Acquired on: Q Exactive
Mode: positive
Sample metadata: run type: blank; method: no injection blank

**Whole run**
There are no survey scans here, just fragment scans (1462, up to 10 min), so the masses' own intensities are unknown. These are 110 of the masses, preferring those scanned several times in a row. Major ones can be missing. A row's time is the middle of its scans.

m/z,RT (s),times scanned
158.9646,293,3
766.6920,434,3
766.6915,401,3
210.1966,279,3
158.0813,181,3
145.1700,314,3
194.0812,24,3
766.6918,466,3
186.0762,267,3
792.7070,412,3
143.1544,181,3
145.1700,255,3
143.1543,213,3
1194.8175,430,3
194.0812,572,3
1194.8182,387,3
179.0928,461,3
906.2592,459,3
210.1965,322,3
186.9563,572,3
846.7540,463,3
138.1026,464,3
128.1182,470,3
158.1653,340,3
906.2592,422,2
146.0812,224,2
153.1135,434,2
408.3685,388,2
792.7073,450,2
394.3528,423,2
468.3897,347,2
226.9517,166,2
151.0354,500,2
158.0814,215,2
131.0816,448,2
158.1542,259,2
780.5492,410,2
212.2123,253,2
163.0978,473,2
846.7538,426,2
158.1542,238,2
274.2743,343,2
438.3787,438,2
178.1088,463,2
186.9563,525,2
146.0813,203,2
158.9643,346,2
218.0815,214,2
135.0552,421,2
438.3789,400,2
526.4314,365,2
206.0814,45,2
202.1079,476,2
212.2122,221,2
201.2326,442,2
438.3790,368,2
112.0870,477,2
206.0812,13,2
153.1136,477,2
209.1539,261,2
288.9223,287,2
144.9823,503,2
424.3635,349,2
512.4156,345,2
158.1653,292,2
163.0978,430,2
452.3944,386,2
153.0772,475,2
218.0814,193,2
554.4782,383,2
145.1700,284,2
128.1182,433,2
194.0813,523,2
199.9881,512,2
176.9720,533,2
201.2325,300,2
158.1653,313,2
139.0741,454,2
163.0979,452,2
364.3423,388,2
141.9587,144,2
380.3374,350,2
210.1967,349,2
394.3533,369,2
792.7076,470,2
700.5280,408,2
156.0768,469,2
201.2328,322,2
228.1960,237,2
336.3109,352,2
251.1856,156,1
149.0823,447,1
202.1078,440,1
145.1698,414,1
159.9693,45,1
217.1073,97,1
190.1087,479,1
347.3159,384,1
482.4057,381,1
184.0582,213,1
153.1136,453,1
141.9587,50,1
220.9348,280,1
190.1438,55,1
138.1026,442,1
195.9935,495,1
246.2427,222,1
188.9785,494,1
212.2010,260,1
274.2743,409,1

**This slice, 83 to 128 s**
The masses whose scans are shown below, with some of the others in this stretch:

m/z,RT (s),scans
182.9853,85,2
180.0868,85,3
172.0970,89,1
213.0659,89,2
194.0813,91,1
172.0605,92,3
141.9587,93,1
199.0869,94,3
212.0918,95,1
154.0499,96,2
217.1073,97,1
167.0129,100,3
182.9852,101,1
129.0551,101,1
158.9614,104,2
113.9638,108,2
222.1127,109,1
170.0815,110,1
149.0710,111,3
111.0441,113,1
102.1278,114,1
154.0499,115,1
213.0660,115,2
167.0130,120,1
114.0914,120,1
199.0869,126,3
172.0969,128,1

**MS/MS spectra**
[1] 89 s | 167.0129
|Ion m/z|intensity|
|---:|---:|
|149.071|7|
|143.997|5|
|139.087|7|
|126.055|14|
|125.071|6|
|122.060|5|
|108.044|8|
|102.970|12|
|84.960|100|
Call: Probably not a sample metabolite as such: calcium adduct ion, CaC5H7N2O2+. (p = 0.65)

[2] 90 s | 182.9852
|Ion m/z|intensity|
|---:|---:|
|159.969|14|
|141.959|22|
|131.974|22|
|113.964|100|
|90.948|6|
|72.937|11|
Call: Likely inorganic or metal-containing ion. (p = 0.80)

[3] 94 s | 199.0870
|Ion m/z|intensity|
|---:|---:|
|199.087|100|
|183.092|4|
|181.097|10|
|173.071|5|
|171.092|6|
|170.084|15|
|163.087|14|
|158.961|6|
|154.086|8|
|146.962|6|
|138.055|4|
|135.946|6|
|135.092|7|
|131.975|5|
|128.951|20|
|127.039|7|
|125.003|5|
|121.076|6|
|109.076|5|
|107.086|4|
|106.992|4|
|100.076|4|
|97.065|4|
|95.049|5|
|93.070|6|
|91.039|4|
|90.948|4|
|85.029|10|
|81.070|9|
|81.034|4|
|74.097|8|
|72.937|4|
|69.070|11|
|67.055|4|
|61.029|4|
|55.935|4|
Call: Tentative composition C12H11N2O+. This scan alone may not settle the call.

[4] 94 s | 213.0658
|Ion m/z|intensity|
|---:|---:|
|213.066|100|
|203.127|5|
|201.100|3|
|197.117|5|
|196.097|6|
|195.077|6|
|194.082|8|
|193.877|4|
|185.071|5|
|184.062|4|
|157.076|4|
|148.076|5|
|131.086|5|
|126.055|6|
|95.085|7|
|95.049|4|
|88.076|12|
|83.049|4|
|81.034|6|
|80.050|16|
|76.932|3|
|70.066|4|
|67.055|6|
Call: Ion C12H9N2O2+, likely [M+H]+ of C12H8N2O2; structure open.

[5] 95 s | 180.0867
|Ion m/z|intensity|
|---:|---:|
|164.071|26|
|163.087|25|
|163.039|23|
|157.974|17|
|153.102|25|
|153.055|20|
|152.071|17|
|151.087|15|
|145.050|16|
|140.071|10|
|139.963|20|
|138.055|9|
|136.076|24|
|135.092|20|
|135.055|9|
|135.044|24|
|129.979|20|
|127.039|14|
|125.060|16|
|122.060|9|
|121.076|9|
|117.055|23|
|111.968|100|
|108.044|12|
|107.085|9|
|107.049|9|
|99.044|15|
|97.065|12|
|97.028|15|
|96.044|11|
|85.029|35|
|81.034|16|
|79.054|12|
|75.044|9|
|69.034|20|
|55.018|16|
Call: Tentative composition C6H14NO5+. Much of the strong signal is not assigned to this ion.

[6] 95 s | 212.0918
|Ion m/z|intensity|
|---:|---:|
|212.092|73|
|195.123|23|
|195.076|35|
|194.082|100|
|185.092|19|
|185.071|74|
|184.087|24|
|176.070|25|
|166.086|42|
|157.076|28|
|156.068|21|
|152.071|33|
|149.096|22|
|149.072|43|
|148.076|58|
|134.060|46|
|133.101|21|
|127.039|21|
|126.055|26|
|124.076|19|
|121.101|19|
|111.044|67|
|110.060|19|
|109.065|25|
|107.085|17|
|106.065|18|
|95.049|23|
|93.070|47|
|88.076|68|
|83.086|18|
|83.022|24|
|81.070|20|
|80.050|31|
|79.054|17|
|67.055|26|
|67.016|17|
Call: Precursor loses H2O to 194.082, CH2O2 to 166.086, C2H4O2 to 152.071, CH2O2 + H2O to 148.076. Low-mass fragments fit 166.086 C9H12NO2+, 157.076 C10H9N2+, 152.071 C8H10NO2+, 133.101 C10H13+, 127.039 C6H7O3+, 126.055 C6H8NO2+, 124.076 C7H10NO+, 111.044 C6H7O2+, 110.060 C6H8NO+, 109.065 C7H9O+, 107.085 C8H11+, 106.065 C7H8N+, 95.049 C6H7O+, 93.070 C7H9+, 88.076 C4H10NO+, 83.086 C6H11+, 81.070 C6H9+, 80.050 C5H6N+, 79.054 C6H7+, 67.055 C5H7+.

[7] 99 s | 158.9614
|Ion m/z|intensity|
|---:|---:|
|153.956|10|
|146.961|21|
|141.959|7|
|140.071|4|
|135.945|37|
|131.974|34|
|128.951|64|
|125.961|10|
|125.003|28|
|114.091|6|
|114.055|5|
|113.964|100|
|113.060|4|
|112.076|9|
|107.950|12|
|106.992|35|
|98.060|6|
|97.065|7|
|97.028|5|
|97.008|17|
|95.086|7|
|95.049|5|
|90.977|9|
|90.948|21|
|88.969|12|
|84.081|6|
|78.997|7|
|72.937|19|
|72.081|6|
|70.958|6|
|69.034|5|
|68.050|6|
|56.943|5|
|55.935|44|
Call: Likely salt cluster ion. (p = 0.80)

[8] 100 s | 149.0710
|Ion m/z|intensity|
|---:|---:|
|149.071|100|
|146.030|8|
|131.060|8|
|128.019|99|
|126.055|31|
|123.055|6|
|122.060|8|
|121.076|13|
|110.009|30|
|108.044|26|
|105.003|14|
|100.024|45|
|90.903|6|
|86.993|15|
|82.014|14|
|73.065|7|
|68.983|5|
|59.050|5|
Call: Composition C8H9N2O+; not identified further. This scan alone may not settle the call. Much of the strong signal is not assigned to this ion.

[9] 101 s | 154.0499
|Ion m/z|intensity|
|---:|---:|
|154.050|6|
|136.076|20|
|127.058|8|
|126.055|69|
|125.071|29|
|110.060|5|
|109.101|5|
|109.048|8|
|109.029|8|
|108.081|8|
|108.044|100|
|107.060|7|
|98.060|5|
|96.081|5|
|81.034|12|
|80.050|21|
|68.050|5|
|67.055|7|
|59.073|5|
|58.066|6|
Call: Ion C7H8NO3+, likely [M+H]+ of C7H7NO3; structure open. (p = 0.81).
Assigned peaks: m/z 154.050 precursor; m/z 126.055 C6H8NO2+ (CO lost); m/z 110.060 C6H8NO+ (CO2 lost); m/z 109.029 C6H5O2+ (CH3NO lost); m/z 108.044 C6H6NO+ (CH2O2 lost); m/z 98.060 C5H8NO+ (C2O2 lost); m/z 81.034 C5H5O+ (C2H3NO2 lost); m/z 80.050 C5H6N+ (C2H2O3 lost); m/z 68.050 C4H6N+ (C3H2O3 lost); m/z 67.055 C5H7+ (C2HNO3 lost)

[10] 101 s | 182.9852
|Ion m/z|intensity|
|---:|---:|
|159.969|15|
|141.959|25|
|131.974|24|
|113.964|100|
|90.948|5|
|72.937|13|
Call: Likely inorganic or metal-containing ion. (p = 0.80)

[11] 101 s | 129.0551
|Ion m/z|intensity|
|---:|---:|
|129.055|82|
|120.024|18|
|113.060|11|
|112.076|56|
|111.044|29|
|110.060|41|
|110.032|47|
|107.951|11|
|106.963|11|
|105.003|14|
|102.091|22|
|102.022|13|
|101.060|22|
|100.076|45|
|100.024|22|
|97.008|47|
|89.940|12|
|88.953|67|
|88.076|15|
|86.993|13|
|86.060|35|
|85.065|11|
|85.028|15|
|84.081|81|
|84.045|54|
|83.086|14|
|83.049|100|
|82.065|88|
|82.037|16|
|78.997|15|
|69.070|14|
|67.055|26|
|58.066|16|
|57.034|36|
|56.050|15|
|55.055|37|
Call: Precursor loses H2O to 111.044, CO to 101.060, CH2O2 to 83.049, C2H2O3 to 55.055. Low-mass fragments fit 113.060 C6H9O2+, 111.044 C6H7O2+, 101.060 C5H9O2+, 85.065 C5H9O+, 85.028 C4H5O2+, 84.045 C4H6NO+, 83.049 C5H7O+, 69.070 C5H9+, 67.055 C5H7+, 57.034 C3H5O+, 56.050 C3H6N+. Often a marker: 84.045 (glutamate or glutamine fragment); isomers are possible.

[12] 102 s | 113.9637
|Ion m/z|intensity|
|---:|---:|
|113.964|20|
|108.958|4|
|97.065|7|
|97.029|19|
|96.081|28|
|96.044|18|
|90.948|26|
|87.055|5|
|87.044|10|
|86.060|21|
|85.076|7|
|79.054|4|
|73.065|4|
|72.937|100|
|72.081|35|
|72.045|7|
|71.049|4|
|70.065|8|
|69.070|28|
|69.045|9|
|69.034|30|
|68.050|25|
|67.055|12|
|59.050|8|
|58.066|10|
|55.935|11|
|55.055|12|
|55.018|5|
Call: Probably not a sample metabolite as such: iron adduct ion, FeC2H4NO+. This scan alone may not settle the call. (p = 0.95)

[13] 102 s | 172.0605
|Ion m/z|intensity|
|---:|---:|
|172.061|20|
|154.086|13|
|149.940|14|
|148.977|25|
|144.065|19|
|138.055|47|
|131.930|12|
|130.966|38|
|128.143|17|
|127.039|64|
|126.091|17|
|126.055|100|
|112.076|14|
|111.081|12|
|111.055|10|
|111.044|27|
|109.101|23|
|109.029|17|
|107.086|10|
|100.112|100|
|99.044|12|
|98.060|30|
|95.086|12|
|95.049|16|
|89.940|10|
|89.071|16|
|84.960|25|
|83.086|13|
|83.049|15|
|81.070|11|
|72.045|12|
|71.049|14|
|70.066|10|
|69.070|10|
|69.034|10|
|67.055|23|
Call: Composition C7H10NO4+; not identified further. This scan alone may not settle the call.

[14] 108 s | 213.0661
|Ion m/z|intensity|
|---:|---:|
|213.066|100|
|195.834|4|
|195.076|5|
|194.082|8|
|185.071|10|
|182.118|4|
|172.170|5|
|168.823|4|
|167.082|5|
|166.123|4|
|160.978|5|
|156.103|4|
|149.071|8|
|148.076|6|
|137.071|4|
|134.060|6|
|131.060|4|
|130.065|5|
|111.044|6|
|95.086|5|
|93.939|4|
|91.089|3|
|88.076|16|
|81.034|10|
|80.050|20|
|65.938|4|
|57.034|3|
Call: Ion C12H9N2O2+, likely [M+H]+ of C12H8N2O2; structure open.

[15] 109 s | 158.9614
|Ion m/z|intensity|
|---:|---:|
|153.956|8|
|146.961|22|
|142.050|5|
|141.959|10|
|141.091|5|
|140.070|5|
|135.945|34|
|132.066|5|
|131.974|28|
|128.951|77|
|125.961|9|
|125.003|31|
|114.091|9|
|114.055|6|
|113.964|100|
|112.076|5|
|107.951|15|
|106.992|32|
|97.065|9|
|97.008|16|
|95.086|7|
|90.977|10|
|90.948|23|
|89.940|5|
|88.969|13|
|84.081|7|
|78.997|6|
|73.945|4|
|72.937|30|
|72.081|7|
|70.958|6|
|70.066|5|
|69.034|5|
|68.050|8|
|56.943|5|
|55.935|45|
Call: Likely salt cluster ion. (p = 0.80)

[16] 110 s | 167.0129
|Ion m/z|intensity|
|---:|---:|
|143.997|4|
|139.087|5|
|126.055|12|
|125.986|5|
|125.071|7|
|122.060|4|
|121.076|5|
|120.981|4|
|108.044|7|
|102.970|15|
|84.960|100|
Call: Probably not a sample metabolite as such: calcium adduct ion, CaC5H7N2O2+. (p = 0.65)

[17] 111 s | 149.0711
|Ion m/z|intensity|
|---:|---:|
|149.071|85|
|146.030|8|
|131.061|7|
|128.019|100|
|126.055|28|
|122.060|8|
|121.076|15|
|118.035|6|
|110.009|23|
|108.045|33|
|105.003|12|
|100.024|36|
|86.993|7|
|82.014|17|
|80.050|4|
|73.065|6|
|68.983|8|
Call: Composition C8H9N2O+; not identified further. This ion alone may not settle the call. Much of the strong signal is not assigned to this ion.

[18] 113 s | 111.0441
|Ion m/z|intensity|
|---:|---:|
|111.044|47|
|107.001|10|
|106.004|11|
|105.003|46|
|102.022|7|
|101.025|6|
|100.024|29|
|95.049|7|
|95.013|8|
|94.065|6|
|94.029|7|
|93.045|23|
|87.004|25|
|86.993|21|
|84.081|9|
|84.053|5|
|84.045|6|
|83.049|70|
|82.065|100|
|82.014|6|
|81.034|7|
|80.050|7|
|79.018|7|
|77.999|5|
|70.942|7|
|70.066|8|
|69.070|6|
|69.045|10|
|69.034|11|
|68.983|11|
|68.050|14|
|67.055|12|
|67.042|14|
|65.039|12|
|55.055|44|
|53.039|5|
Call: Ion C6H7O2+, likely [M+H]+ of C6H6O2; structure open.

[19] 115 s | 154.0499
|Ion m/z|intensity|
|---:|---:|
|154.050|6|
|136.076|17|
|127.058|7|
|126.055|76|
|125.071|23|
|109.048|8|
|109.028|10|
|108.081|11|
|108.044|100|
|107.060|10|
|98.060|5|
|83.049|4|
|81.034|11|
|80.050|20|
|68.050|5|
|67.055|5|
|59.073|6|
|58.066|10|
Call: Ion C7H8NO3+, likely [M+H]+ of C7H7NO3; structure open. (p = 0.81).
Assigned peaks: m/z 154.050 precursor; m/z 126.055 C6H8NO2+ (CO lost); m/z 109.028 C6H5O2+ (CH3NO lost); m/z 108.044 C6H6NO+ (CH2O2 lost); m/z 98.060 C5H8NO+ (C2O2 lost); m/z 83.049 C5H7O+ (C2HNO2 lost); m/z 81.034 C5H5O+ (C2H3NO2 lost); m/z 80.050 C5H6N+ (C2H2O3 lost); m/z 68.050 C4H6N+ (C3H2O3 lost); m/z 67.055 C5H7+ (C2HNO3 lost)

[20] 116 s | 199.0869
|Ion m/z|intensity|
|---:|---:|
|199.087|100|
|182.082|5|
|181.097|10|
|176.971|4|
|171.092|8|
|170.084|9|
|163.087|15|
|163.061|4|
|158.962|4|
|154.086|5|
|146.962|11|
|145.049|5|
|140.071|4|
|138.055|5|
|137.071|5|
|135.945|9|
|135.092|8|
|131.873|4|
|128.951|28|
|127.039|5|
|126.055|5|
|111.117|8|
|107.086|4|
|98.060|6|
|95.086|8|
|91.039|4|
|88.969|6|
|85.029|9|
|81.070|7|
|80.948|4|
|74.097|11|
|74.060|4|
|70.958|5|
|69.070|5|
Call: Precursor loses CO to 171.092. Low-mass fragments fit 171.092 C11H11N2+, 135.092 C8H11N2+, 111.117 C8H15+, 107.086 C8H11+, 95.086 C7H11+, 81.070 C6H9+, 74.060 C3H8NO+, 69.070 C5H9+.

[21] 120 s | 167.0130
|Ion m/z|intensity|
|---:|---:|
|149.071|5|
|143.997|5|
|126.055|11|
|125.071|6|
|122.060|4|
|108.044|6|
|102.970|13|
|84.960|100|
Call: Probably not a sample metabolite as such: calcium adduct ion, CaC5H7N2O2+. (p = 0.65)

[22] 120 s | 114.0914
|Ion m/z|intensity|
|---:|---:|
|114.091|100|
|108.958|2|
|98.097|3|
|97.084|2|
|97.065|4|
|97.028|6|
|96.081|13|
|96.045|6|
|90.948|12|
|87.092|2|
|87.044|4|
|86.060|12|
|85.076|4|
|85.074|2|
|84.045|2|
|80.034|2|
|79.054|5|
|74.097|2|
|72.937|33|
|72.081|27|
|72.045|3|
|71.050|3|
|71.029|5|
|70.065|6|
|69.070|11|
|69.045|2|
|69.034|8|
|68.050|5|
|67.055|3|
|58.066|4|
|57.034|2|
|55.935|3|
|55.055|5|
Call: Ion C6H12NO+, likely [M+H]+ of C6H11NO; structure open. (p = 0.79).
Assigned peaks: m/z 114.091 precursor; m/z 97.065 C6H9O+ (NH3 lost); m/z 96.081 C6H10N+ (H2O lost); m/z 86.060 C4H8NO+ (C2H4 lost); m/z 84.045 C4H6NO+ (C2H6 lost); m/z 79.054 C6H7+ (H2O + NH3 lost); m/z 72.081 C4H10N+ (C2H2O lost); m/z 72.045 C3H6NO+ (C3H6 lost); m/z 71.050 C4H7O+ (C2H5N lost); m/z 70.065 C4H8N+ (C2H4O lost); m/z 69.070 C5H9+ (CH3NO lost); m/z 69.034 C4H5O+ (C2H7N lost); m/z 68.050 C4H6N+ (C2H6O lost); m/z 67.055 C5H7+ (CH5NO lost); m/z 58.066 C3H8N+ (C3H4O lost); m/z 57.034 C3H5O+ (C3H7N lost); m/z 55.055 C4H7+ (C2H5NO lost)
Chance of each structure for C6H11NO [M+H]+: Caprolactam, OC1=NCCCCC1, p=13%; 3-iminohexan-2-one, CCCC(=N)C(C)=O, p=5%; other, p=82%

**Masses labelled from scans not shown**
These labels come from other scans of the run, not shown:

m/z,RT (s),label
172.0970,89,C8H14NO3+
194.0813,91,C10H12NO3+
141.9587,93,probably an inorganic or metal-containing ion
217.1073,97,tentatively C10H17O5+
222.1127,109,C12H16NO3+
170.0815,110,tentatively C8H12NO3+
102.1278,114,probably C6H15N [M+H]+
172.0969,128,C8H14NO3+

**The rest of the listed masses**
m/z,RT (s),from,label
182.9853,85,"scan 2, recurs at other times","probably an inorganic or metal-containing ion (perhaps background, or a peak's tail)"
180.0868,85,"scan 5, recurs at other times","tentatively C6H14NO5+ (the spectrum may be mixed) (perhaps background, or a peak's tail)"
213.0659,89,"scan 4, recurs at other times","probably C12H8N2O2 [M+H]+ (perhaps background, or a peak's tail)"
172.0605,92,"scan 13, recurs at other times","probably C7H10NO4+ (perhaps background, or a peak's tail)"
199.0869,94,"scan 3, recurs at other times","tentatively C12H11N2O+ (perhaps background, or a peak's tail)"
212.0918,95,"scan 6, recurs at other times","unknown (perhaps background, or a peak's tail)"
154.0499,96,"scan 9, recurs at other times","probably C7H7NO3 [M+H]+ (perhaps background, or a peak's tail)"
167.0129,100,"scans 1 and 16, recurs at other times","probably a calcium adduct ion (perhaps background, or a peak's tail)"
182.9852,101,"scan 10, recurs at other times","probably an inorganic or metal-containing ion (perhaps background, or a peak's tail)"
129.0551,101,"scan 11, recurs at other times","unknown (perhaps background, or a peak's tail)"
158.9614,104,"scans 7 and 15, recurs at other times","probably a salt cluster ion (perhaps background, or a peak's tail)"
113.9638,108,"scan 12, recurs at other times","probably an iron adduct ion (perhaps background, or a peak's tail)"
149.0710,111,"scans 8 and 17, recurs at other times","probably C8H9N2O+ (the spectrum may be mixed) (perhaps background, or a peak's tail)"
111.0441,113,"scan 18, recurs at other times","probably C6H6O2 [M+H]+ (perhaps background, or a peak's tail)"
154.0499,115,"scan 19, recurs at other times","probably C7H7NO3 [M+H]+ (perhaps background, or a peak's tail)"
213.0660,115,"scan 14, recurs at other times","probably C12H8N2O2 [M+H]+ (perhaps background, or a peak's tail)"
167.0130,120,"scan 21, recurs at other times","probably a calcium adduct ion (perhaps background, or a peak's tail)"
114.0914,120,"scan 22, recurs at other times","probably C6H11NO [M+H]+ (perhaps background, or a peak's tail)"
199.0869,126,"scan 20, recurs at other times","unknown (perhaps background, or a peak's tail)"